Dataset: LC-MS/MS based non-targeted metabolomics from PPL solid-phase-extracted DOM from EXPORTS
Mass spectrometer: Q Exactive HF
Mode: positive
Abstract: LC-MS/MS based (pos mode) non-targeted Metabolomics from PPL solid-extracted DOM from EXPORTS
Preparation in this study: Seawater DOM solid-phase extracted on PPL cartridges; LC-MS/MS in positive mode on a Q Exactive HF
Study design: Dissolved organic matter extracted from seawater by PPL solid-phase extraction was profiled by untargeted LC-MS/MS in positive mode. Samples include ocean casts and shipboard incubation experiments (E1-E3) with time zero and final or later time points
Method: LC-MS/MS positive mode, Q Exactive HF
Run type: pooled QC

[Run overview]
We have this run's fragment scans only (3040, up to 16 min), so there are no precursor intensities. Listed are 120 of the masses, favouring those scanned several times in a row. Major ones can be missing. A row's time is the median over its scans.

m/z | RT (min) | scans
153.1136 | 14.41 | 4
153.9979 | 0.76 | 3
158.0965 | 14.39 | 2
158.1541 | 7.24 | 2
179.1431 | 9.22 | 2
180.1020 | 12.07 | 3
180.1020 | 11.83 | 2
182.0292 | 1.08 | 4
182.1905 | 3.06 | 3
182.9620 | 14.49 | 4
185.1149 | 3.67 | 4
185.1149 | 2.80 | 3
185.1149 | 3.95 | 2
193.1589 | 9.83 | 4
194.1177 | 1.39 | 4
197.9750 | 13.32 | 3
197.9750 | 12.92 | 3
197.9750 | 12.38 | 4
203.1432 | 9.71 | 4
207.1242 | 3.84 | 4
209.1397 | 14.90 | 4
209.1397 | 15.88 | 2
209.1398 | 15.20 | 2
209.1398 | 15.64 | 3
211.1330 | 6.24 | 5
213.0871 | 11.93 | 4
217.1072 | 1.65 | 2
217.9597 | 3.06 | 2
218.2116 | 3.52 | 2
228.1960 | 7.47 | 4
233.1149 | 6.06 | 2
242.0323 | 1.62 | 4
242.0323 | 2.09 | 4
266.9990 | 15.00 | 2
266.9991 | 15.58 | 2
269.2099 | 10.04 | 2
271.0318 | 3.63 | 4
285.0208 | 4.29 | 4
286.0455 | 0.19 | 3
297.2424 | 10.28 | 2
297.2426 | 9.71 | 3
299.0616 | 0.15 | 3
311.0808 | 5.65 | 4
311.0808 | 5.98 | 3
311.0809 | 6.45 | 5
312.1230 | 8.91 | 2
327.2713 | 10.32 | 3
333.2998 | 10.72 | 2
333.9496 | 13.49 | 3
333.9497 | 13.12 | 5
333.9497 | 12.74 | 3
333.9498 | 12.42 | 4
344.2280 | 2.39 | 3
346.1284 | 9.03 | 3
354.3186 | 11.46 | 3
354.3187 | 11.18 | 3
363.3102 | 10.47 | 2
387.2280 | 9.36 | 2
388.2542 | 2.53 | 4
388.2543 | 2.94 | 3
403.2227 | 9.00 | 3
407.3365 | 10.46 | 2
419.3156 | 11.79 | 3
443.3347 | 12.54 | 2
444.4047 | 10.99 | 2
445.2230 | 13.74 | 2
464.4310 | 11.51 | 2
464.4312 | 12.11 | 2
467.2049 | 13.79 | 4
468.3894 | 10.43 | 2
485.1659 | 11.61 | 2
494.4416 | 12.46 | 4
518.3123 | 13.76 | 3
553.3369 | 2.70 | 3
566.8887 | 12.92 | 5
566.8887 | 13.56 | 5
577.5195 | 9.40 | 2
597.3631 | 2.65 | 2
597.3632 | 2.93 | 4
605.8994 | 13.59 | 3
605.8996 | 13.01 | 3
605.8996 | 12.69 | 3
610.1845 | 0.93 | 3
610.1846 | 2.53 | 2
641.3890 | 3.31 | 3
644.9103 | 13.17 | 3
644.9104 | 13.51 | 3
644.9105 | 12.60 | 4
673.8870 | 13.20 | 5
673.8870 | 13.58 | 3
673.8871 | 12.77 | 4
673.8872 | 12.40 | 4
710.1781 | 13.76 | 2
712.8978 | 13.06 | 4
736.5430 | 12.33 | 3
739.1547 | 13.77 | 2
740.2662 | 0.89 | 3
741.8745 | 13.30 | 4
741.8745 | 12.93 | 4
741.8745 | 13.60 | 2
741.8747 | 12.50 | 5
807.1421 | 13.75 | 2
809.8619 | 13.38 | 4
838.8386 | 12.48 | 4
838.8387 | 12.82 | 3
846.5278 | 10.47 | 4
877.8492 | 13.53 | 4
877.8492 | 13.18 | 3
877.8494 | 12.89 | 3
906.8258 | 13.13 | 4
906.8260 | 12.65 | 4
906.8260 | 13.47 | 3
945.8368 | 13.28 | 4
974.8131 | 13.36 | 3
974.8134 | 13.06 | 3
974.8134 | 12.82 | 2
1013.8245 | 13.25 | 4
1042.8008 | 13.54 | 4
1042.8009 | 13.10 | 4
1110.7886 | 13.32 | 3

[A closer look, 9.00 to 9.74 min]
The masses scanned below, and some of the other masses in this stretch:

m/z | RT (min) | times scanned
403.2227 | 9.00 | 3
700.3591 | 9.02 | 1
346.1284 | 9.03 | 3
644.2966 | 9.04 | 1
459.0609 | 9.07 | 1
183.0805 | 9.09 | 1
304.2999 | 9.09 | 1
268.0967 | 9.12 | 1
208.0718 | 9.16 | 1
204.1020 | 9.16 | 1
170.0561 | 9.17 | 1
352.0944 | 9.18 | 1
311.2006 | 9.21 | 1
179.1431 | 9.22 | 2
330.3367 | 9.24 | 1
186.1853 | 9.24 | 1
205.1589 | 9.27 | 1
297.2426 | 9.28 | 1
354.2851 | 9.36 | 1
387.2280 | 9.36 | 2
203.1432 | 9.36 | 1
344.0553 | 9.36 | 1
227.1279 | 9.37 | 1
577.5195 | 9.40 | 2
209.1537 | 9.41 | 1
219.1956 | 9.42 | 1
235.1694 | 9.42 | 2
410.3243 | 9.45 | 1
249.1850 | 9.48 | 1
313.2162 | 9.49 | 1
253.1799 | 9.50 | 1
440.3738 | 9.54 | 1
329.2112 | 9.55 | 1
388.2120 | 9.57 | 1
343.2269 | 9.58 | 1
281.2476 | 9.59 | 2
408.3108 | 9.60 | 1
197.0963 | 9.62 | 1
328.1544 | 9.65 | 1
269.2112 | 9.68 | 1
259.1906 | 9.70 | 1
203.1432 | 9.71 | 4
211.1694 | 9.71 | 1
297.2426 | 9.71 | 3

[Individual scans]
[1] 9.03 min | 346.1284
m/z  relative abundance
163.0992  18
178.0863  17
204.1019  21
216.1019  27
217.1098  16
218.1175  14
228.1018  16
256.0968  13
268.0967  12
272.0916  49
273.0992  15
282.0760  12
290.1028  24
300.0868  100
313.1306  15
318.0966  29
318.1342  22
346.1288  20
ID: The ion is C18H20NO6+.
Peak formulas, by exact mass:
- 163.0992 C10H13NO+•
- 178.0863 C10H12NO2+
- 204.1019 C12H14NO2+
- 216.1019 C13H14NO2+
- 217.1098 C13H15NO2+•
- 218.1175 C13H16NO2+
- 228.1018 C14H14NO2+
- 256.0968 C15H14NO3+ (C3H6O3 lost)
- 268.0967 C16H14NO3+ (C2H6O3 lost)
- 272.0916 C15H14NO4+ (C3H6O2 lost)
- 282.0760 C16H12NO4+
- 290.1028 C15H16NO5+ (C3H4O lost)
- 300.0868 C16H14NO5+ (C2H6O lost)
- 318.1342 C17H20NO5+ (CO lost)
- 346.1288 C18H20NO6+ precursor

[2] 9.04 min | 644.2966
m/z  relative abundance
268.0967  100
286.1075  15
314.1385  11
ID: Tentatively Coumarin 314, CCOC(=O)c1cc2cc3c4c(c2oc1=O)CCCN4CCC3 (C18H19NO4, [2M+NH4]+). This ion alone may not settle the call.
Peak formulas, by exact mass:
- 268.0967 C16H14NO3+
- 286.1075 C16H16NO4+
- 314.1385 C18H20NO4+

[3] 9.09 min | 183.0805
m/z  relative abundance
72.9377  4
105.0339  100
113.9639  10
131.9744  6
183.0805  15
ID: Benzophenone, O=C(c1ccccc1)c1ccccc1; C13H10O, [M+H]+. No standard was run. Class: Benzene and substituted derivatives.
Peak formulas, by exact mass:
- 105.0339 C7H5O+ benzoyl
- 183.0805 C13H11O+ precursor
Ranked candidates for C13H10O [M+H]+:
- Benzophenone, O=C(c1ccccc1)c1ccccc1 0.94
- not listed 0.06

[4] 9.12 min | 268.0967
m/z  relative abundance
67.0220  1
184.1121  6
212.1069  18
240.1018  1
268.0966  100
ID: The ion is C16H14NO3+. Class: Coumarins and derivatives.
Peak formulas, by exact mass:
- 184.1121 C13H14N+ (C3O3 lost)
- 212.1069 C14H14NO+ (C2O2 lost)
- 240.1018 C15H14NO2+ (CO lost)
- 268.0966 C16H14NO3+ precursor

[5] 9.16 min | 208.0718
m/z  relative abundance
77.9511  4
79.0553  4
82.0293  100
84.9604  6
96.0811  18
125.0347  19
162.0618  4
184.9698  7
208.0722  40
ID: Ion C9H10N3O3+, likely [M+H]+ of C9H9N3O3; structure open.
Peak formulas, by exact mass:
- 79.0553 C6H7+
- 82.0293 C4H4NO+
- 96.0811 C6H10N+
- 125.0347 C5H5N2O2+ (C4H5NO lost)
- 208.0722 C9H10N3O3+ precursor

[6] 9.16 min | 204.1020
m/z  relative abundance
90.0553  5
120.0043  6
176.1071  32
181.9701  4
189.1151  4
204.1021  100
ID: Ion C12H14NO2+, likely [M+H]+ of C12H13NO2; structure open.
Peak formulas, by exact mass:
- 90.0553 C3H8NO2+
- 176.1071 C11H14NO+ (CO lost)
- 204.1021 C12H14NO2+ precursor

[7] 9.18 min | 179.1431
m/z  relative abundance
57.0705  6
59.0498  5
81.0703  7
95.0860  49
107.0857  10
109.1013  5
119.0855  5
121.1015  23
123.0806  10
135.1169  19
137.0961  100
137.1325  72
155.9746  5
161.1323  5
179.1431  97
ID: Ion C12H19O+, likely [M+H]+ of C12H18O; structure open.
Peak formulas, by exact mass:
- 57.0705 C4H9+
- 59.0498 C3H7O+
- 81.0703 C6H9+ (C6H10O lost)
- 95.0860 C7H11+ (C5H8O lost)
- 107.0857 C8H11+ (C4H8O lost)
- 109.1013 C8H13+ (C4H6O lost)
- 119.0855 C9H11+ (C3H8O lost)
- 121.1015 C9H13+ (C3H6O lost)
- 123.0806 C8H11O+ (C4H8 lost)
- 135.1169 C10H15+ (C2H4O lost)
- 137.0961 C9H13O+ (C3H6 lost)
- 137.1325 C10H17+ (C2H2O lost)
- 161.1323 C12H17+ (H2O lost)
- 179.1431 C12H19O+ precursor

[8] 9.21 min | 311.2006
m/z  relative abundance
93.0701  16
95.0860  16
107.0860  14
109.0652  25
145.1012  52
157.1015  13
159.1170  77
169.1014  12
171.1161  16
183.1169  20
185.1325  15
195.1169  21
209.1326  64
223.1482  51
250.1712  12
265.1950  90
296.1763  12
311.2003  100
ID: The ion is C21H27O2+.
Peak formulas, by exact mass:
- 93.0701 C7H9+
- 95.0860 C7H11+
- 107.0860 C8H11+
- 109.0652 C7H9O+
- 145.1012 C11H13+
- 157.1015 C12H13+
- 159.1170 C12H15+
- 169.1014 C13H13+
- 183.1169 C14H15+
- 185.1325 C14H17+
- 195.1169 C15H15+
- 209.1326 C16H17+
- 223.1482 C17H19+ (C4H8O2 lost)
- 265.1950 C20H25+ (CH2O2 lost)
- 311.2003 C21H27O2+ precursor

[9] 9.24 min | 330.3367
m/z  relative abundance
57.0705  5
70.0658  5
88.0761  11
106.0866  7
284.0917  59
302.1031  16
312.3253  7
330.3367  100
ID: Ion C20H44NO2+, likely [M+NH4]+ of C20H40O2; structure open.

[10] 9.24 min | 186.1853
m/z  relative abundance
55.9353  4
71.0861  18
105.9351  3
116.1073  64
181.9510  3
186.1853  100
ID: Ion C11H24NO+, likely [M+H]+ of C11H23NO; structure open.
Peak formulas, by exact mass:
- 71.0861 C5H11+
- 116.1073 C6H14NO+ (C5H10 lost)
- 186.1853 C11H24NO+ precursor
Ranked candidates for C11H23NO [M+H]+:
- 3-methyl-N-(2-methylbutyl)pentanamide, CCC(C)CNC(=O)CC(C)CC 0.16
- CCC(C)CNC(=O)C(C)C(C)C (in silico) 0.15
- N-[(2S)-2-methylbutyl]hexanamide, CCCCCC(=O)NCC(C)CC 0.04
- not listed 0.65

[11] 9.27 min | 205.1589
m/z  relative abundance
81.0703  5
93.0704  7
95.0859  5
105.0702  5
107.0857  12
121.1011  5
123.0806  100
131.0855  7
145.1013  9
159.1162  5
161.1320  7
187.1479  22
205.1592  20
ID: The ion is C14H21O+.
Peak formulas, by exact mass:
- 81.0703 C6H9+
- 93.0704 C7H9+
- 95.0859 C7H11+
- 105.0702 C8H9+
- 107.0857 C8H11+ (C6H10O lost)
- 121.1011 C9H13+ (C5H8O lost)
- 123.0806 C8H11O+ (C6H10 lost)
- 131.0855 C10H11+ (C4H10O lost)
- 145.1013 C11H13+ (C3H8O lost)
- 161.1320 C12H17+ (C2H4O lost)
- 187.1479 C14H19+ (H2O lost)
- 205.1592 C14H21O+ precursor

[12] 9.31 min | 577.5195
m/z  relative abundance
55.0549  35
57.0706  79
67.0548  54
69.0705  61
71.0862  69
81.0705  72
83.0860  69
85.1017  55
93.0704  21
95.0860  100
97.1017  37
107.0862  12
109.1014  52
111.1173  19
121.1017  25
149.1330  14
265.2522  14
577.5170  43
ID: Ion formula probably C37H69O4+.
Peak formulas, by exact mass:
- 55.0549 C4H7+
- 57.0706 C4H9+
- 67.0548 C5H7+
- 69.0705 C5H9+
- 71.0862 C5H11+
- 81.0705 C6H9+
- 83.0860 C6H11+
- 85.1017 C6H13+
- 93.0704 C7H9+
- 95.0860 C7H11+
- 97.1017 C7H13+
- 107.0862 C8H11+
- 109.1014 C8H13+
- 111.1173 C8H15+
- 121.1017 C9H13+
- 149.1330 C11H17+
- 577.5170 C37H69O4+ precursor

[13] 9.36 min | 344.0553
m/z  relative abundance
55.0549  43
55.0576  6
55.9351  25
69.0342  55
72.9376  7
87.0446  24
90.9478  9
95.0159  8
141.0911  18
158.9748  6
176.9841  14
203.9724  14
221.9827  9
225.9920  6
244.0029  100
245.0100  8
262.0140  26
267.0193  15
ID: Likely iron adduct ion: FeC13H20O7+.

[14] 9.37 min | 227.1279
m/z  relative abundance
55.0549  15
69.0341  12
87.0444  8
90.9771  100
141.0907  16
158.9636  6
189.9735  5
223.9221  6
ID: Ion C12H19O4+, likely [M+H]+ of C12H18O4; structure open. Much of the strong signal is not assigned to this ion.

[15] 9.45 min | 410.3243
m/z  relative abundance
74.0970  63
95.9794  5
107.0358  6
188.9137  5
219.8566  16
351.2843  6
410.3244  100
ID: The ion is C22H45NNaO4+. This ion alone may not settle the call.
Peak formulas, by exact mass:
- 74.0970 C4H12N+
- 410.3244 C22H45NNaO4+ precursor

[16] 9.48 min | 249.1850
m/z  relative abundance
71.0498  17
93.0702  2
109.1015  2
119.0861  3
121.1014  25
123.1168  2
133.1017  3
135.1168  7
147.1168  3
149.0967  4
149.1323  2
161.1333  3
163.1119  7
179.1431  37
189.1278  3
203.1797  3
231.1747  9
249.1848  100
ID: The ion is C16H25O2+.
Peak formulas, by exact mass:
- 71.0498 C4H7O+
- 93.0702 C7H9+
- 109.1015 C8H13+
- 119.0861 C9H11+
- 121.1014 C9H13+
- 123.1168 C9H15+
- 133.1017 C10H13+
- 135.1168 C10H15+
- 147.1168 C11H15+
- 149.0967 C10H13O+
- 149.1323 C11H17+
- 161.1333 C12H17+ (C4H8O2 lost)
- 163.1119 C11H15O+ (C5H10O lost)
- 179.1431 C12H19O+ (C4H6O lost)
- 189.1278 C13H17O+ (C3H8O lost)
- 203.1797 C15H23+ (CH2O2 lost)
- 231.1747 C16H23O+ (H2O lost)
- 249.1848 C16H25O2+ precursor

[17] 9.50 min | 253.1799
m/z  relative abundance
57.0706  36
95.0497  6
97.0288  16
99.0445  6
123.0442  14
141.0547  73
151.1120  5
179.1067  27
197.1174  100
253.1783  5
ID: The ion is C15H25O3+.
Peak formulas, by exact mass:
- 57.0706 C4H9+
- 95.0497 C6H7O+
- 97.0288 C5H5O2+
- 99.0445 C5H7O2+
- 123.0442 C7H7O2+
- 141.0547 C7H9O3+
- 151.1120 C10H15O+
- 179.1067 C11H15O2+ (C4H10O lost)
- 197.1174 C11H17O3+ (C4H8 lost)
- 253.1783 C15H25O3+ precursor

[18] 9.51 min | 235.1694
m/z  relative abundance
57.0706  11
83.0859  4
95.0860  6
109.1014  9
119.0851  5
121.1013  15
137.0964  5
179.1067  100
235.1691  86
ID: The ion is C15H23O2+.
Peak formulas, by exact mass:
- 57.0706 C4H9+
- 83.0859 C6H11+
- 95.0860 C7H11+
- 109.1014 C8H13+
- 119.0851 C9H11+
- 121.1013 C9H13+
- 137.0964 C9H13O+ (C6H10O lost)
- 179.1067 C11H15O2+ (C4H8 lost)
- 235.1691 C15H23O2+ precursor

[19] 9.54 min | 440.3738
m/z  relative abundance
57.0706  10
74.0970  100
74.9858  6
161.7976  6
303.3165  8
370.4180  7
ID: Ion formula probably C26H50NO4+.
Peak formulas, by exact mass:
- 57.0706 C4H9+
- 74.0970 C4H12N+

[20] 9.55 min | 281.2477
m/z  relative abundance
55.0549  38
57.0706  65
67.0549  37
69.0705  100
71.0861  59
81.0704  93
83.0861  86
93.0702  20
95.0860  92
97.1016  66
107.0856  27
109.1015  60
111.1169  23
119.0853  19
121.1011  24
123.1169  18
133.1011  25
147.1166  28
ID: The ion is C18H33O2+. Class: Fatty Acyls.
Peak formulas, by exact mass:
- 55.0549 C4H7+
- 57.0706 C4H9+
- 67.0549 C5H7+
- 69.0705 C5H9+
- 71.0861 C5H11+
- 81.0704 C6H9+
- 83.0861 C6H11+
- 93.0702 C7H9+
- 95.0860 C7H11+
- 97.1016 C7H13+
- 107.0856 C8H11+
- 109.1015 C8H13+
- 111.1169 C8H15+
- 119.0853 C9H11+
- 121.1011 C9H13+
- 123.1169 C9H15+
- 133.1011 C10H13+
- 147.1166 C11H15+

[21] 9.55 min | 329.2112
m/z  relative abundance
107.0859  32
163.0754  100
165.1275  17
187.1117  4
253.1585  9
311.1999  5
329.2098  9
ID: The ion is C21H29O3+.
Peak formulas, by exact mass:
- 107.0859 C8H11+
- 163.0754 C10H11O2+
- 165.1275 C11H17O+
- 187.1117 C13H15O+
- 253.1585 C18H21O+ (C3H8O2 lost)
- 329.2098 C21H29O3+ precursor

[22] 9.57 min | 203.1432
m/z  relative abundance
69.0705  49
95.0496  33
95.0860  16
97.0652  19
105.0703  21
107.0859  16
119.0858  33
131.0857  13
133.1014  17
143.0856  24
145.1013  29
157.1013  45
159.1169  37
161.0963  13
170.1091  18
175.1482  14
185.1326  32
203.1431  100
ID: The ion is C14H19O+.
Peak formulas, by exact mass:
- 69.0705 C5H9+
- 95.0496 C6H7O+
- 95.0860 C7H11+
- 97.0652 C6H9O+
- 105.0703 C8H9+ (C6H10O lost)
- 107.0859 C8H11+ (C6H8O lost)
- 119.0858 C9H11+ (C5H8O lost)
- 131.0857 C10H11+ (C4H8O lost)
- 133.1014 C10H13+ (C4H6O lost)
- 143.0856 C11H11+ (C3H8O lost)
- 145.1013 C11H13+ (C3H6O lost)
- 157.1013 C12H13+ (C2H6O lost)
- 159.1169 C12H15+ (C2H4O lost)
- 161.0963 C11H13O+ (C3H6 lost)
- 170.1091 C13H14+•
- 175.1482 C13H19+ (CO lost)
- 185.1326 C14H17+ (H2O lost)
- 203.1431 C14H19O+ precursor

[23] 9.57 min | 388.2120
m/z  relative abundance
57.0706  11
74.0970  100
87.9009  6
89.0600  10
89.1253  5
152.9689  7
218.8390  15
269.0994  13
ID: Ion formula probably C22H30NO5+.
Peak formulas, by exact mass:
- 57.0706 C4H9+

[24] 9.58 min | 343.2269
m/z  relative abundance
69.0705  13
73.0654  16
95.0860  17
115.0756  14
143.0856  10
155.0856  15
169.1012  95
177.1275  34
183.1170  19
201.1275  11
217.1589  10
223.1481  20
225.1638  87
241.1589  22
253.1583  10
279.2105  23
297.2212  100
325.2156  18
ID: The ion is C22H31O3+.
Peak formulas, by exact mass:
- 69.0705 C5H9+
- 73.0654 C4H9O+
- 95.0860 C7H11+
- 115.0756 C6H11O2+
- 143.0856 C11H11+
- 155.0856 C12H11+
- 169.1012 C13H13+
- 177.1275 C12H17O+
- 183.1170 C14H15+
- 201.1275 C14H17O+
- 217.1589 C15H21O+
- 223.1481 C17H19+
- 225.1638 C17H21+
- 241.1589 C17H21O+
- 279.2105 C21H27+ (CH2O2 + H2O lost)
- 297.2212 C21H29O+ (CH2O2 lost)

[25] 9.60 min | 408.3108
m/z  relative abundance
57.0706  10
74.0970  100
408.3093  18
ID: Ion formula probably C24H42NO4+.
Peak formulas, by exact mass:
- 57.0706 C4H9+
- 74.0970 C4H12N+
- 408.3093 C24H42NO4+ precursor
Ranked candidates for C24H38O4 [M+NH4]+:
- Diisooctyl phthalate, CC(C)CCCCCOC(=O)c1ccccc1C(=O)OCCCCCC(C)C 0.15
- Bis(2-ethylhexyl) terephthalate, CCCCC(CC)COC(=O)c1ccc(C(=O)OCC(CC)CCCC)cc1 0.04
- not listed 0.81

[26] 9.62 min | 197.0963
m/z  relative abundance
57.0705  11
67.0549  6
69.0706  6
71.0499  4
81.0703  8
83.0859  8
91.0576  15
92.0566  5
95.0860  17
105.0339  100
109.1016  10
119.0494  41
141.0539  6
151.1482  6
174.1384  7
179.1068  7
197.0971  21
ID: The ion is C14H13O+.
Peak formulas, by exact mass:
- 67.0549 C5H7+
- 71.0499 C4H7O+
- 81.0703 C6H9+
- 105.0339 C7H5O+ (C7H8 lost)
- 119.0494 C8H7O+ (C6H6 lost)
- 197.0971 C14H13O+ precursor

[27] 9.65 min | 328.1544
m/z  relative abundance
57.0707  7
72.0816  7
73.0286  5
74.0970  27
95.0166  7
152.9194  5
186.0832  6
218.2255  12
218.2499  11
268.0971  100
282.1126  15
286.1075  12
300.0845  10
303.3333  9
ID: The ion is C19H22NO4+.
Peak formulas, by exact mass:
- 57.0707 C4H9+
- 72.0816 C4H10N+
- 73.0286 C3H5O2+
- 74.0970 C4H12N+
- 268.0971 C16H14NO3+ (C3H8O lost)
- 282.1126 C17H16NO3+ (C2H6O lost)
- 286.1075 C16H16NO4+ (C3H6 lost)

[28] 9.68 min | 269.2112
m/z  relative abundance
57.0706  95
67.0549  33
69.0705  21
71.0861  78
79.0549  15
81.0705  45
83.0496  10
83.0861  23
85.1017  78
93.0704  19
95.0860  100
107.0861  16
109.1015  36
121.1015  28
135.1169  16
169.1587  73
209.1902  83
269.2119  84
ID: The ion is C16H29O3+.
Peak formulas, by exact mass:
- 57.0706 C4H9+
- 67.0549 C5H7+
- 69.0705 C5H9+
- 71.0861 C5H11+
- 79.0549 C6H7+
- 81.0705 C6H9+
- 83.0496 C5H7O+
- 83.0861 C6H11+
- 85.1017 C6H13+
- 93.0704 C7H9+
- 95.0860 C7H11+
- 107.0861 C8H11+
- 109.1015 C8H13+
- 121.1015 C9H13+
- 135.1169 C10H15+
- 169.1587 C11H21O+
- 209.1902 C14H25O+ (C2H4O2 lost)
- 269.2119 C16H29O3+ precursor

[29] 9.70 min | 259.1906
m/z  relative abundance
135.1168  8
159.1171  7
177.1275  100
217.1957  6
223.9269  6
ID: Ion formula probably C14H27O4+.
Peak formulas, by exact mass:
- 135.1168 C10H15+
- 159.1171 C12H15+
- 177.1275 C12H17O+
Ranked candidates for C14H26O4 [M+H]+:
- COCC=CC1(O)CCCCC1CC(OC)OC 0.10
- Diisobutyl adipate, CC(C)COC(=O)CCCCC(=O)OCC(C)C 0.08
- dimethyl (5S,6S)-5,6-dimethyldecanedioate, COC(=O)CCCC(C)C(C)CCCC(=O)OC 0.03
- not listed 0.79

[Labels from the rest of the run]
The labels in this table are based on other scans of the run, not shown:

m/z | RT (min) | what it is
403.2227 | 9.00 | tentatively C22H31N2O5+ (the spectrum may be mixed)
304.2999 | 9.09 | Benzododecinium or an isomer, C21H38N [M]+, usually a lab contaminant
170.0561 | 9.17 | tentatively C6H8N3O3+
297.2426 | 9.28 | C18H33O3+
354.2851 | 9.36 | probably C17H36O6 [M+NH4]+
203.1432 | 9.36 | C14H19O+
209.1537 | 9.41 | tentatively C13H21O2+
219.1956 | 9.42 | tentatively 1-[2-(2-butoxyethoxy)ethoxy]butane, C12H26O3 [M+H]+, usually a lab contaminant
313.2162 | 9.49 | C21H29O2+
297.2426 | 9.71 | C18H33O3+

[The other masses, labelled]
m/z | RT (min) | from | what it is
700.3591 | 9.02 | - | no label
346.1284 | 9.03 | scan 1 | C18H20NO6+
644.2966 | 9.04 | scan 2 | tentatively Coumarin 314, C18H19NO4 [2M+NH4]+, usually a lab contaminant
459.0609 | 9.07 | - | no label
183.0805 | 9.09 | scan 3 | Benzophenone, C13H10O [M+H]+, usually a lab contaminant
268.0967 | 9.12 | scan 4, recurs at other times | C16H14NO3+ (perhaps background, or a peak's tail)
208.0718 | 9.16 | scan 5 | probably C9H9N3O3 [M+H]+
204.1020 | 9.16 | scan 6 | probably C12H13NO2 [M+H]+
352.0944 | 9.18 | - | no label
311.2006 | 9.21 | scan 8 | C21H27O2+
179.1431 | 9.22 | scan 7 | probably C12H18O [M+H]+
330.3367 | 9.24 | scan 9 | probably C20H40O2 [M+NH4]+
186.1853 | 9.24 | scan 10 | probably C11H23NO [M+H]+
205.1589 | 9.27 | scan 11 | C14H21O+
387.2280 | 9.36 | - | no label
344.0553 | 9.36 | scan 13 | probably an iron adduct ion
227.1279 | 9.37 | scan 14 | probably C12H18O4 [M+H]+ (the spectrum may be mixed)
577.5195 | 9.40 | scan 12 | tentatively C37H69O4+
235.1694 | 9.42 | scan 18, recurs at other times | C15H23O2+ (perhaps background, or a peak's tail)
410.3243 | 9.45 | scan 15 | probably C22H45NNaO4+
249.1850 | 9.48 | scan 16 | C16H25O2+
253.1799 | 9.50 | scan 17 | C15H25O3+
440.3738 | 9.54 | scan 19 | tentatively C26H50NO4+
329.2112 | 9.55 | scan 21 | C21H29O3+
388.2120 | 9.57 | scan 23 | tentatively C22H30NO5+
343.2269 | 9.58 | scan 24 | C22H31O3+
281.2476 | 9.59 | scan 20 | C18H33O2+
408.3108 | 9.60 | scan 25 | tentatively C24H42NO4+
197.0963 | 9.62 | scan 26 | C14H13O+
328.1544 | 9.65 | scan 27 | C19H22NO4+
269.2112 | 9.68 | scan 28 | C16H29O3+
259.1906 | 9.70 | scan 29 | tentatively C14H27O4+
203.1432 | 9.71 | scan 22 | C14H19O+
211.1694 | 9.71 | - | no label